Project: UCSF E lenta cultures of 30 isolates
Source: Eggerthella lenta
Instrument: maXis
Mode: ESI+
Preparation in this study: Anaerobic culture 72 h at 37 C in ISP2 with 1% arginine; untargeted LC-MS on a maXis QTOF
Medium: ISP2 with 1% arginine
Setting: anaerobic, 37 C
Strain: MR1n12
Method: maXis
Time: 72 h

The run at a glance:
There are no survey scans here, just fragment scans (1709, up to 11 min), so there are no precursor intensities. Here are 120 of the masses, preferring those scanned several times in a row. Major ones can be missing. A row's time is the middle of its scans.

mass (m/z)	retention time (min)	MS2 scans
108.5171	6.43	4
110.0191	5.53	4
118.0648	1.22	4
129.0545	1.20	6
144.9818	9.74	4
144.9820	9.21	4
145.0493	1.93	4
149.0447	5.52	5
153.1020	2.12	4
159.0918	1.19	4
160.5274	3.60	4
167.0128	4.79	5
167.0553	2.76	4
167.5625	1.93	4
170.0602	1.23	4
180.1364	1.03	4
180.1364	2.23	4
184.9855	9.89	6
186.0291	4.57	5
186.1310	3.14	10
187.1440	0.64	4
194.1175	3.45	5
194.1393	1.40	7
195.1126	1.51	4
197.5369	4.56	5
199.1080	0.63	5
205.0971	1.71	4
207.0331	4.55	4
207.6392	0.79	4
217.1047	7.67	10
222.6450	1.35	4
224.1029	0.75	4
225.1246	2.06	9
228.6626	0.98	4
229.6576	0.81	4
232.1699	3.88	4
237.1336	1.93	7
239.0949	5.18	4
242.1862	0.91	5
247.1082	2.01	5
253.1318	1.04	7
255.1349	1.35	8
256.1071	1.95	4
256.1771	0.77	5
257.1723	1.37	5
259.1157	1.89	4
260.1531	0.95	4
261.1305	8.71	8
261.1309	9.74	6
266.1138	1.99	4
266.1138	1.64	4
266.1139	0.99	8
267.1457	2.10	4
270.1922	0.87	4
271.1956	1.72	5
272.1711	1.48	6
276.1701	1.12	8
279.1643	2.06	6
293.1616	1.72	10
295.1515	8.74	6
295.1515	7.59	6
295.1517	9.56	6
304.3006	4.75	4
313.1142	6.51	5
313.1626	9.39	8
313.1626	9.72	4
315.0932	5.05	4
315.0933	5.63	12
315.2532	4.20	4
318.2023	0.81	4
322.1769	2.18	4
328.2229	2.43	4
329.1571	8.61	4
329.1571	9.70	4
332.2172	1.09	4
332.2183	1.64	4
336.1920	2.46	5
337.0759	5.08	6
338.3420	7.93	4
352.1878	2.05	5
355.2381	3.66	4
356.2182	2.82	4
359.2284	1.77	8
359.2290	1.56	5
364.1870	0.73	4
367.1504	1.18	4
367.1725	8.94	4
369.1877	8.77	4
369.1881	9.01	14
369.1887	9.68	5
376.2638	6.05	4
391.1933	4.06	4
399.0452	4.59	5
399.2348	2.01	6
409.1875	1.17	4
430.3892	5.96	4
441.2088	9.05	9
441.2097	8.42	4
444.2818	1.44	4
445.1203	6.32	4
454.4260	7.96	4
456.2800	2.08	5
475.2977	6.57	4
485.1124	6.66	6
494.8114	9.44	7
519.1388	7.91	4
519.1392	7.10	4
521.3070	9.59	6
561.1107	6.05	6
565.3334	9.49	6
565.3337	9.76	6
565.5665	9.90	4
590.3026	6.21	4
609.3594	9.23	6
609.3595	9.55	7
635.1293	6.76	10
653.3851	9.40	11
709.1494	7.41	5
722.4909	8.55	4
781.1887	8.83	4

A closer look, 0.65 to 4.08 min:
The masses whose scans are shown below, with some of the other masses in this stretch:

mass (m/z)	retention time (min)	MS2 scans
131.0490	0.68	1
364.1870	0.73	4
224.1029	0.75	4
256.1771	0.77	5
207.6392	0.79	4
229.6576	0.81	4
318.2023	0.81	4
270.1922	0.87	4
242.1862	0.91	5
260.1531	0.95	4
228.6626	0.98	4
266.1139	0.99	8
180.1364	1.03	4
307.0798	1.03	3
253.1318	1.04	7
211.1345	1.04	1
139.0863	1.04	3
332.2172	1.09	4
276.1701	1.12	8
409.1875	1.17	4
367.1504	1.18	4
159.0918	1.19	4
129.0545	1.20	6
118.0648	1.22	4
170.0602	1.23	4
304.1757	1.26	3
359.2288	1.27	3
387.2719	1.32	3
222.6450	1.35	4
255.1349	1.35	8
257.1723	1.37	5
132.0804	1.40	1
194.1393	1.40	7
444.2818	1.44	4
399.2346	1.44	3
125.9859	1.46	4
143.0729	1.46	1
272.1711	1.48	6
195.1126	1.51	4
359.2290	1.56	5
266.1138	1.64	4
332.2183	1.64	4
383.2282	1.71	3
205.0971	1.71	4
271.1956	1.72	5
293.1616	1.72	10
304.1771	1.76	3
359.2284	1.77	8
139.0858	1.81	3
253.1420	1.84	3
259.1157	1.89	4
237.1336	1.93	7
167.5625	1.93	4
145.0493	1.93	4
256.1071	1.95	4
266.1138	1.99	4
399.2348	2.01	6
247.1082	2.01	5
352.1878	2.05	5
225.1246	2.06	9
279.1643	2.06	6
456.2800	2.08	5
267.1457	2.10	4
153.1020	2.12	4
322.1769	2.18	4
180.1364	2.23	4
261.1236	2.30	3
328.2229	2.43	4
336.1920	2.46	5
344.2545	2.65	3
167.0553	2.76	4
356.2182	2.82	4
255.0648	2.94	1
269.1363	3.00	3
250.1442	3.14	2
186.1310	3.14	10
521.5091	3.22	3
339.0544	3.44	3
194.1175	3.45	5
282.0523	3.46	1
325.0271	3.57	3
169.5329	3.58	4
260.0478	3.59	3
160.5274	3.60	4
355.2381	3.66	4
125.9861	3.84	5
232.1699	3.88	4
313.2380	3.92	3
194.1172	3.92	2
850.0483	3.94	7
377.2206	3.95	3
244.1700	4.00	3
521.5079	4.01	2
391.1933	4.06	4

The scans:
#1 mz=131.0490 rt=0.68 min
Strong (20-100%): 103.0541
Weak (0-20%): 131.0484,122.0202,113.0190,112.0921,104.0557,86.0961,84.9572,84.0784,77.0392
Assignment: Composition C9H7O+; not identified further. Estimated probability 0.99.
Annotated peaks: m/z 77.0392 C6H5+; m/z 103.0541 C8H7+; m/z 131.0484 C9H7O+ precursor

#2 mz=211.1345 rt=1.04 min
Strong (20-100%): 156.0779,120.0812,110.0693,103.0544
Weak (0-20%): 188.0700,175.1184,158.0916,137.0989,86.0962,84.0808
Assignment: Unassigned.

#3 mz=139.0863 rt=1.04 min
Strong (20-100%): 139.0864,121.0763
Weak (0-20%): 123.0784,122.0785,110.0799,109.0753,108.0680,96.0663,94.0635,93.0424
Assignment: Ion C7H11N2O+, likely [M+H]+ of C7H10N2O; structure open. This scan alone may not settle the call. Estimated probability 0.91.
Possible structures for C7H10N2O [M+H]+ (probability): 12% (5-ethenyl-1-methylimidazol-2-yl)methanol, C=Cc1cnc(CO)n1C; 5% CCc1cncc(CO)n1 (in silico); 3% (5-cyclopropyl-1H-imidazol-2-yl)methanol, OCc1ncc(C2CC2)[nH]1; 80% other
Annotated peaks: m/z 109.0753 C6H9N2+; m/z 121.0763 C7H9N2+; m/z 139.0864 C7H11N2O+ precursor

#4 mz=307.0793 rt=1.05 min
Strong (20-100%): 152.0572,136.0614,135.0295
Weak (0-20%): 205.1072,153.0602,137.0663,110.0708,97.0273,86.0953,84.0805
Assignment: Low-mass fragments fit 110.0708 C5H8N3+, 84.0805 C5H10N+. Commonly read as 110.0708 (histidine immonium), 84.0805 (lysine or pipecolate immonium), though other structures fit. Tentative formulas, best first: C11H11N6O5+, score 0.24.

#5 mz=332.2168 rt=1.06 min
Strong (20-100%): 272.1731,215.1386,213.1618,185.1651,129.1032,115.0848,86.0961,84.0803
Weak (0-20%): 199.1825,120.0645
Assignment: Ion C15H30N3O5+, likely [M+H]+ of C15H29N3O5; structure open. Estimated probability 0.88. Likely class: Polypeptides. This scan alone may not settle the call.
Possible structures for C15H29N3O5 [M+H]+ (probability): 21% Ile-Val-Thr, CCC(C)C(N)C(=O)NC(C(=O)NC(C(=O)O)C(C)O)C(C)C; 17% Leu-Val-Thr, CC(C)CC(N)C(=O)NC(C(=O)NC(C(=O)O)C(C)O)C(C)C; 62% other
Annotated peaks: m/z 84.0803 C5H10N+; m/z 86.0961 C5H12N+; m/z 129.1032 C6H13N2O+; m/z 185.1651 C10H21N2O+; m/z 215.1386 C10H19N2O3+

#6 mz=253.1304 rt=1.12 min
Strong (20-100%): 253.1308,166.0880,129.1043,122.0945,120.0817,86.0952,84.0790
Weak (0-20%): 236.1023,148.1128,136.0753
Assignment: Ion formula probably C11H17N4O3+. This scan alone may not settle the call.

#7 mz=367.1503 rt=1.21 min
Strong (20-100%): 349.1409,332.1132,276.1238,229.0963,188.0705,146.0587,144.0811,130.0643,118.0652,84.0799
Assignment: [M+H]+ of C17H22N2O7; a weak lead is 1-beta-D-Glucopyranosyl-L-tryptophan, NC(Cc1cn(C2OC(CO)C(O)C(O)C2O)c2ccccc12)C(=O)O or something close to it. Estimated probability 0.58.
Possible structures for C17H22N2O7 [M+H]+ (probability): 43% 1-beta-D-Glucopyranosyl-L-tryptophan, NC(Cc1cn(C2OC(CO)C(O)C(O)C2O)c2ccccc12)C(=O)O; 57% other
Annotated peaks: m/z 84.0799 C5H10N+; m/z 118.0652 C8H8N+; m/z 144.0811 C10H10N+; m/z 188.0705 C11H10NO2+; m/z 229.0963 C13H13N2O2+; m/z 276.1238 C15H18NO4+; m/z 332.1132 C17H18NO6+; m/z 349.1409 C17H21N2O6+

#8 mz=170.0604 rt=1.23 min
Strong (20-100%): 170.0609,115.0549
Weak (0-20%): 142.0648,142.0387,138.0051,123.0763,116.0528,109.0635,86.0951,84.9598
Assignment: Ion C11H8NO+, likely [M+H]+ of C11H7NO; structure open. Estimated probability 0.96.
Annotated peaks: m/z 115.0549 C9H7+; m/z 142.0648 C10H8N+; m/z 170.0609 C11H8NO+ precursor

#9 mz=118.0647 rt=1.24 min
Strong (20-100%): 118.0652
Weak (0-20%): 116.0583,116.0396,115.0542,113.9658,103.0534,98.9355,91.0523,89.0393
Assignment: Composition C8H8N+; not identified further. This scan alone may not settle the call.

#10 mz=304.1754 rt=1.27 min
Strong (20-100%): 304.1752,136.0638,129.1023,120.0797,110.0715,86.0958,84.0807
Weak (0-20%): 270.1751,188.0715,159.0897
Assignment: [M+H]+ of C15H21N5O2; a weak lead is N=C(N)NCCCC1NC(=O)C(Cc2ccccc2)NC1=O or something close to it. This scan alone may not settle the call. Estimated probability 0.53.
Annotated peaks: m/z 84.0807 C5H10N+; m/z 86.0958 C5H12N+; m/z 110.0715 C5H8N3+; m/z 129.1023 C6H13N2O+; m/z 136.0638 C7H8N2O+•; m/z 188.0715 C11H10NO2+; m/z 304.1752 C15H22N5O2+ precursor

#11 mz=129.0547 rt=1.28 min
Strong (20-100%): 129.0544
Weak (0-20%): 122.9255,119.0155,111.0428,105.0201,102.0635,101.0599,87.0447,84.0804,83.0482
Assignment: Losses from the precursor: CO to 101.0599, CH2O2 to 83.0482. Low-mass fragments fit 87.0447 C4H7O2+.

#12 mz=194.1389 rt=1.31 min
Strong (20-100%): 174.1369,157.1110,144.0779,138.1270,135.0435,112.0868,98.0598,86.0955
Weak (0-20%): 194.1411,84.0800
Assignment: Ion formula probably C8H20NO4+. This scan alone may not settle the call.

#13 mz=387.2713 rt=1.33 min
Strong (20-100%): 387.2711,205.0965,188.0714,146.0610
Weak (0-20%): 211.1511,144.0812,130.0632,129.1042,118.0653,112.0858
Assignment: Ion C17H35N6O4+, likely [M+H]+ of C17H34N6O4; structure open. Estimated probability 0.89.
Annotated peaks: m/z 118.0653 C8H8N+; m/z 144.0812 C10H10N+; m/z 146.0610 C9H8NO+; m/z 188.0714 C11H10NO2+; m/z 387.2711 C17H35N6O4+ precursor

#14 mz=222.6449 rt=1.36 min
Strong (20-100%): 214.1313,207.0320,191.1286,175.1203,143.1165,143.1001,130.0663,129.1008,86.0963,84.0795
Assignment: Unknown.

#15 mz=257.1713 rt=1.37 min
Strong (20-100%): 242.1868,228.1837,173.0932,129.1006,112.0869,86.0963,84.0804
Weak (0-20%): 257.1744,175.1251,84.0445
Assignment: Low-mass fragments fit 112.0869 C5H10N3+.

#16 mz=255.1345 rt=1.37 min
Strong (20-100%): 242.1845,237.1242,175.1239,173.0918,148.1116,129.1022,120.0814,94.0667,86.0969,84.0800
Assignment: Ion formula probably C12H19N2O4+. Estimated probability 0.77.
Annotated peaks: m/z 84.0800 C5H10N+; m/z 86.0969 C5H12N+; m/z 120.0814 C8H10N+; m/z 129.1022 C6H13N2O+; m/z 148.1116 C10H14N+; m/z 173.0918 C7H13N2O3+; m/z 175.1239 C11H15N2+; m/z 237.1242 C12H17N2O3+

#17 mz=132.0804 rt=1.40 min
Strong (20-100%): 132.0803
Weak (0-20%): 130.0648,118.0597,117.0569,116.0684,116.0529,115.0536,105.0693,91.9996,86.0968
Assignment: Composition C9H10N+; not identified further. Estimated probability 1.00. Likely class: Indoles and derivatives.
Annotated peaks: m/z 105.0693 C8H9+; m/z 115.0536 C9H7+; m/z 117.0569 C8H7N+•; m/z 132.0803 C9H10N+ precursor

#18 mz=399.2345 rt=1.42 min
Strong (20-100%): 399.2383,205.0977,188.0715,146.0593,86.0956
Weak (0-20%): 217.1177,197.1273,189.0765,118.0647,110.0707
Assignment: [M+H]+ of C17H30N6O5; a weak lead is Pyroglutamylisoleucylarginine, CCC(C)C(NC(=O)C1CCC(=O)N1)C(=O)NC(CCCN=C(N)N)C(=O)O or something close to it. Estimated probability 0.64.
Annotated peaks: m/z 86.0956 C5H12N+; m/z 110.0707 C5H8N3+; m/z 118.0647 C8H8N+; m/z 188.0715 C11H10NO2+; m/z 197.1273 C8H15N5O+•; m/z 205.0977 C11H13N2O2+; m/z 217.1177 C9H17N2O4+; m/z 399.2383 C17H31N6O5+ precursor

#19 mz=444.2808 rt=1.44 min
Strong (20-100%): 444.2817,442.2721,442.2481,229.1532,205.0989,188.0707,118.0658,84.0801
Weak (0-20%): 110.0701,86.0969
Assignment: Ion C20H38N5O6+, likely [M+H]+ of C20H37N5O6; structure open. This scan alone may not settle the call. Estimated probability 0.90.
Annotated peaks: m/z 84.0801 C5H10N+; m/z 86.0969 C5H12N+; m/z 118.0658 C8H8N+; m/z 188.0707 C11H10NO2+; m/z 444.2817 C20H38N5O6+ precursor

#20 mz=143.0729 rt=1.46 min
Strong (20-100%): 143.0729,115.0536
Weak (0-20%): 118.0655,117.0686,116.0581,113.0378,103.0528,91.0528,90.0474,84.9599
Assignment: Low-mass fragments fit 115.0536 C9H7+.

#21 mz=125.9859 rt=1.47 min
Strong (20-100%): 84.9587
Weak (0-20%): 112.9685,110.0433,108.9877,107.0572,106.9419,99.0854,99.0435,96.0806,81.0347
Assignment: Probably not a sample metabolite as such: calcium adduct ion, CaC3H4NO2+. This scan alone may not settle the call. Estimated probability 0.88.

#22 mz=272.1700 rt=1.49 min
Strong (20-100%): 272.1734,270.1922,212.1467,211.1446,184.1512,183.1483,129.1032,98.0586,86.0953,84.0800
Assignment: Low-mass fragments fit 129.1032 C6H13N2O+.

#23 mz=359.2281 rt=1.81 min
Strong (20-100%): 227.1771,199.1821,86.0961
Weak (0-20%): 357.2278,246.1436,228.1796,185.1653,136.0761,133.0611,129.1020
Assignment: Ion C16H31N4O5+, likely [M+H]+ of C16H30N4O5; structure open. Estimated probability 0.93. Likely class: Polypeptides.
Annotated peaks: m/z 86.0961 C5H12N+; m/z 129.1020 C6H13N2O+; m/z 133.0611 C4H9N2O3+; m/z 136.0761 C8H10NO+; m/z 185.1653 C10H21N2O+; m/z 199.1821 C11H23N2O+; m/z 227.1771 C12H23N2O2+

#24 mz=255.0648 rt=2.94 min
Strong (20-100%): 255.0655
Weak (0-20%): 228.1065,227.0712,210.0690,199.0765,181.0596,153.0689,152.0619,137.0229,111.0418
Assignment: [M+H]+ of C15H10O4. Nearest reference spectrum Daidzein, c1(O)ccc2c(=O)c(-c3ccc(O)cc3)coc2c1; the fit is partial, so an isomer is as likely.
Annotated peaks: m/z 137.0229 C7H5O3+; m/z 152.0619 C12H8+•; m/z 199.0765 C13H11O2+; m/z 227.0712 C14H11O3+; m/z 255.0655 C15H11O4+ precursor

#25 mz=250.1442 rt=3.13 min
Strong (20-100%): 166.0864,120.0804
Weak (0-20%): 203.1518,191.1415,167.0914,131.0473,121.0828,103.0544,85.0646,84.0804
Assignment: C14H19NO3, [M+H]+: 2-pentanamido-3-phenylpropanoic acid or an isomer (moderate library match). CCCCC(=O)NC(Cc1ccccc1)C(=O)O.
Annotated peaks: m/z 85.0646 C5H9O+; m/z 103.0544 C8H7+; m/z 120.0804 C8H10N+; m/z 166.0864 C9H12NO2+

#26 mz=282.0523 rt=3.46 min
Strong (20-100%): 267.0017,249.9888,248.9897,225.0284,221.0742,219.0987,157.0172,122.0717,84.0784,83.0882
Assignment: Unassigned.

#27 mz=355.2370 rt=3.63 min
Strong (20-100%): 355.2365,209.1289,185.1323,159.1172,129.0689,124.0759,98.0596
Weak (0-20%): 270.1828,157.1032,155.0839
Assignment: Composition C22H31N2O2+; not identified further. Estimated probability 0.94.
Annotated peaks: m/z 98.0596 C5H8NO+; m/z 124.0759 C7H10NO+; m/z 159.1172 C12H15+; m/z 185.1323 C14H17+; m/z 209.1289 C11H17N2O2+; m/z 355.2365 C22H31N2O2+ precursor

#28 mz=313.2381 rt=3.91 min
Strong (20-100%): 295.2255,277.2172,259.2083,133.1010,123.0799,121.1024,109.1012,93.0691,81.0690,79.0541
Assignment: Composition C18H33O4+; not identified further.

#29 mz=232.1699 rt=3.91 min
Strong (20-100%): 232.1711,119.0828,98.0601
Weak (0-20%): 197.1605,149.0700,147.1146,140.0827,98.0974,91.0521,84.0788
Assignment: Ion C15H22NO+, likely [M+H]+ of C15H21NO; structure open.

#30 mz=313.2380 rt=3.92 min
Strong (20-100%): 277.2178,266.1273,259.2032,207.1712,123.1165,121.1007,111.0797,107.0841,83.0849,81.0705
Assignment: Composition C18H33O4+; not identified further.

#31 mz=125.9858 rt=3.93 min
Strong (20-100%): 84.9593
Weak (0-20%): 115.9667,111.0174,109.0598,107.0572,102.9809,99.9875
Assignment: Reads as inorganic or metal-containing ion. Estimated probability 0.65.

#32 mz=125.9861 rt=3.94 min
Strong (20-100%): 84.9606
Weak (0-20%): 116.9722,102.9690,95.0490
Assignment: Probably not a sample metabolite as such: calcium adduct ion, CaC3H4NO2+. This scan alone may not settle the call. Estimated probability 0.82.

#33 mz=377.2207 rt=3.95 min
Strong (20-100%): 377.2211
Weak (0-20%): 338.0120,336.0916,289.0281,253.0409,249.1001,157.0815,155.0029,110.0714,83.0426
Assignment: Ion formula probably C22H30N2NaO2+. Another ion of the same compound would help confirm this.

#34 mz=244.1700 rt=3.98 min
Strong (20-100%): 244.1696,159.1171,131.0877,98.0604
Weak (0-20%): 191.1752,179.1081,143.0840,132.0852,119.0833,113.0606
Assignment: Ion formula probably C16H22NO+. Estimated probability 0.84.
Annotated peaks: m/z 98.0604 C5H8NO+; m/z 159.1171 C12H15+; m/z 244.1696 C16H22NO+ precursor

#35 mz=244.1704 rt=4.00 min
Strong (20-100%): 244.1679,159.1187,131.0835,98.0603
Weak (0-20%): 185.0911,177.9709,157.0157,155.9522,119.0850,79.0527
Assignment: Low-mass fragments fit 119.0850 C9H11+.

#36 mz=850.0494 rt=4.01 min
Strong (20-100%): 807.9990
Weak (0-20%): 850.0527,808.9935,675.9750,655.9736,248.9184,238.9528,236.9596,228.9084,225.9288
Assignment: Losses from the precursor: C3H6 to 807.9990.

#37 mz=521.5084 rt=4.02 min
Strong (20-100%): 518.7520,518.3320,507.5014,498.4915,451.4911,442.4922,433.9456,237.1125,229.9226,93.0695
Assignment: Low-mass fragments fit 93.0695 C7H9+.

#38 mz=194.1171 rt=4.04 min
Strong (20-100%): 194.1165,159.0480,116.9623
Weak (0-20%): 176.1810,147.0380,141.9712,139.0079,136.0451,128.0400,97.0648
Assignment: Composition C11H16NO2+; not identified further. This scan alone may not settle the call. Some main peaks are unassigned, so the spectrum may be mixed.

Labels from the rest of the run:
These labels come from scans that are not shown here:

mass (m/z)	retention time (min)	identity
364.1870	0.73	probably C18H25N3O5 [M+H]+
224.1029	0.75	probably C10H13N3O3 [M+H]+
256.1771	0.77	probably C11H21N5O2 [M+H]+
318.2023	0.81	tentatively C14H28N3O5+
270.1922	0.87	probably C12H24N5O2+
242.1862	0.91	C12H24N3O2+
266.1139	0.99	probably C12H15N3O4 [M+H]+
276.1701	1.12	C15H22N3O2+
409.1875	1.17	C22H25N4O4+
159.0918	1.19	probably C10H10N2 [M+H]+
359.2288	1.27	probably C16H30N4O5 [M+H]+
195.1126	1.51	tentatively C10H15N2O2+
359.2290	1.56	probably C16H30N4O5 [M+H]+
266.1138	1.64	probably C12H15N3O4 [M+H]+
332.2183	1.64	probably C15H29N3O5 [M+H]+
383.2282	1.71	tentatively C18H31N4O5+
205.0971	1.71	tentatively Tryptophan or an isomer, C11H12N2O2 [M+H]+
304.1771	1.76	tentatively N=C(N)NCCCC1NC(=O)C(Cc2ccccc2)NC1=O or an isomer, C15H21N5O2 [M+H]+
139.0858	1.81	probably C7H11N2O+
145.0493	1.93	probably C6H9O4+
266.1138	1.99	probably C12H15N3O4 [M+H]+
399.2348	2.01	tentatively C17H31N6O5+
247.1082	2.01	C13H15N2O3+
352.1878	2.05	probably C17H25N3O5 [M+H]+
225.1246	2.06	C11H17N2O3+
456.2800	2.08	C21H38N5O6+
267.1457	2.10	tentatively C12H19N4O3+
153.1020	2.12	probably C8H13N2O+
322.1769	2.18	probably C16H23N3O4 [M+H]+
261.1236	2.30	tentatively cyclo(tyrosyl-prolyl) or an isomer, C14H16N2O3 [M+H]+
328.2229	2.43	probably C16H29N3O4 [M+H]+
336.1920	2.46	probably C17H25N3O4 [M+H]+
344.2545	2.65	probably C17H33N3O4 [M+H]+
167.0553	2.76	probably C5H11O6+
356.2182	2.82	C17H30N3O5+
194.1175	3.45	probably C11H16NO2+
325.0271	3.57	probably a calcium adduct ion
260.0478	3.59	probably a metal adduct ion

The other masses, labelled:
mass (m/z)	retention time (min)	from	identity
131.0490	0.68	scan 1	C9H7O+
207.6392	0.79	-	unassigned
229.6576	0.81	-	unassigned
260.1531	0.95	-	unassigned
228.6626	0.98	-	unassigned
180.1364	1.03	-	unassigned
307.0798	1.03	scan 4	unassigned
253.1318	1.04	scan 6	tentatively C11H17N4O3+
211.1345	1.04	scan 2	unassigned
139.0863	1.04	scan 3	probably C7H10N2O [M+H]+
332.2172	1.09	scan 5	probably C15H29N3O5 [M+H]+
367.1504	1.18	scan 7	tentatively 1-beta-D-Glucopyranosyl-L-tryptophan or an isomer, C17H22N2O7 [M+H]+
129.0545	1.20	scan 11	unassigned
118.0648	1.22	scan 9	probably C8H8N+
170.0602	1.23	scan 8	probably C11H7NO [M+H]+
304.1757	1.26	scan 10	tentatively N=C(N)NCCCC1NC(=O)C(Cc2ccccc2)NC1=O or an isomer, C15H21N5O2 [M+H]+
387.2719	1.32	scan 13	probably C17H34N6O4 [M+H]+
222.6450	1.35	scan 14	unassigned
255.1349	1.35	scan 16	tentatively C12H19N2O4+
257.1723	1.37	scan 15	unassigned
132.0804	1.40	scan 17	C9H10N+
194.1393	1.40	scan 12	tentatively C8H20NO4+
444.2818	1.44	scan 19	probably C20H37N5O6 [M+H]+
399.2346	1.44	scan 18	tentatively Pyroglutamylisoleucylarginine or an isomer, C17H30N6O5 [M+H]+
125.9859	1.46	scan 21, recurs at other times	probably a calcium adduct ion (perhaps background, or a peak's tail)
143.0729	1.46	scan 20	unassigned
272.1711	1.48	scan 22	unassigned
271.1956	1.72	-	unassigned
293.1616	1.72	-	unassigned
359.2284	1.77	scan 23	probably C16H30N4O5 [M+H]+
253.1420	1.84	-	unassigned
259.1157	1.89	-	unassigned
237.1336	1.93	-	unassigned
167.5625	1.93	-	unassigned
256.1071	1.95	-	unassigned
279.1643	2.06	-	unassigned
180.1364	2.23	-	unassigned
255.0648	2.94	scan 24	tentatively Daidzein or an isomer, C15H10O4 [M+H]+
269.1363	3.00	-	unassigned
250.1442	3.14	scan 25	tentatively 2-pentanamido-3-phenylpropanoic acid or an isomer, C14H19NO3 [M+H]+
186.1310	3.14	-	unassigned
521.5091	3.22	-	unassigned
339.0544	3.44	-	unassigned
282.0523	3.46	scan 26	unassigned
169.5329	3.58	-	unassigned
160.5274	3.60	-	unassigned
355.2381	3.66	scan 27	C22H31N2O2+
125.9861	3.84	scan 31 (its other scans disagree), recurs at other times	probably an inorganic or metal-containing ion (perhaps background, or a peak's tail)
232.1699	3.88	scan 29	probably C15H21NO [M+H]+
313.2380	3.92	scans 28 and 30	probably C18H33O4+
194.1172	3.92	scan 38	probably C11H16NO2+ (the spectrum may be mixed)
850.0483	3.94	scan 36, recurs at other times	unassigned (perhaps background, or a peak's tail)
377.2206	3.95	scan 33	tentatively C22H30N2NaO2+
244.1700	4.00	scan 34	tentatively C16H22NO+
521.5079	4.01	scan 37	unassigned
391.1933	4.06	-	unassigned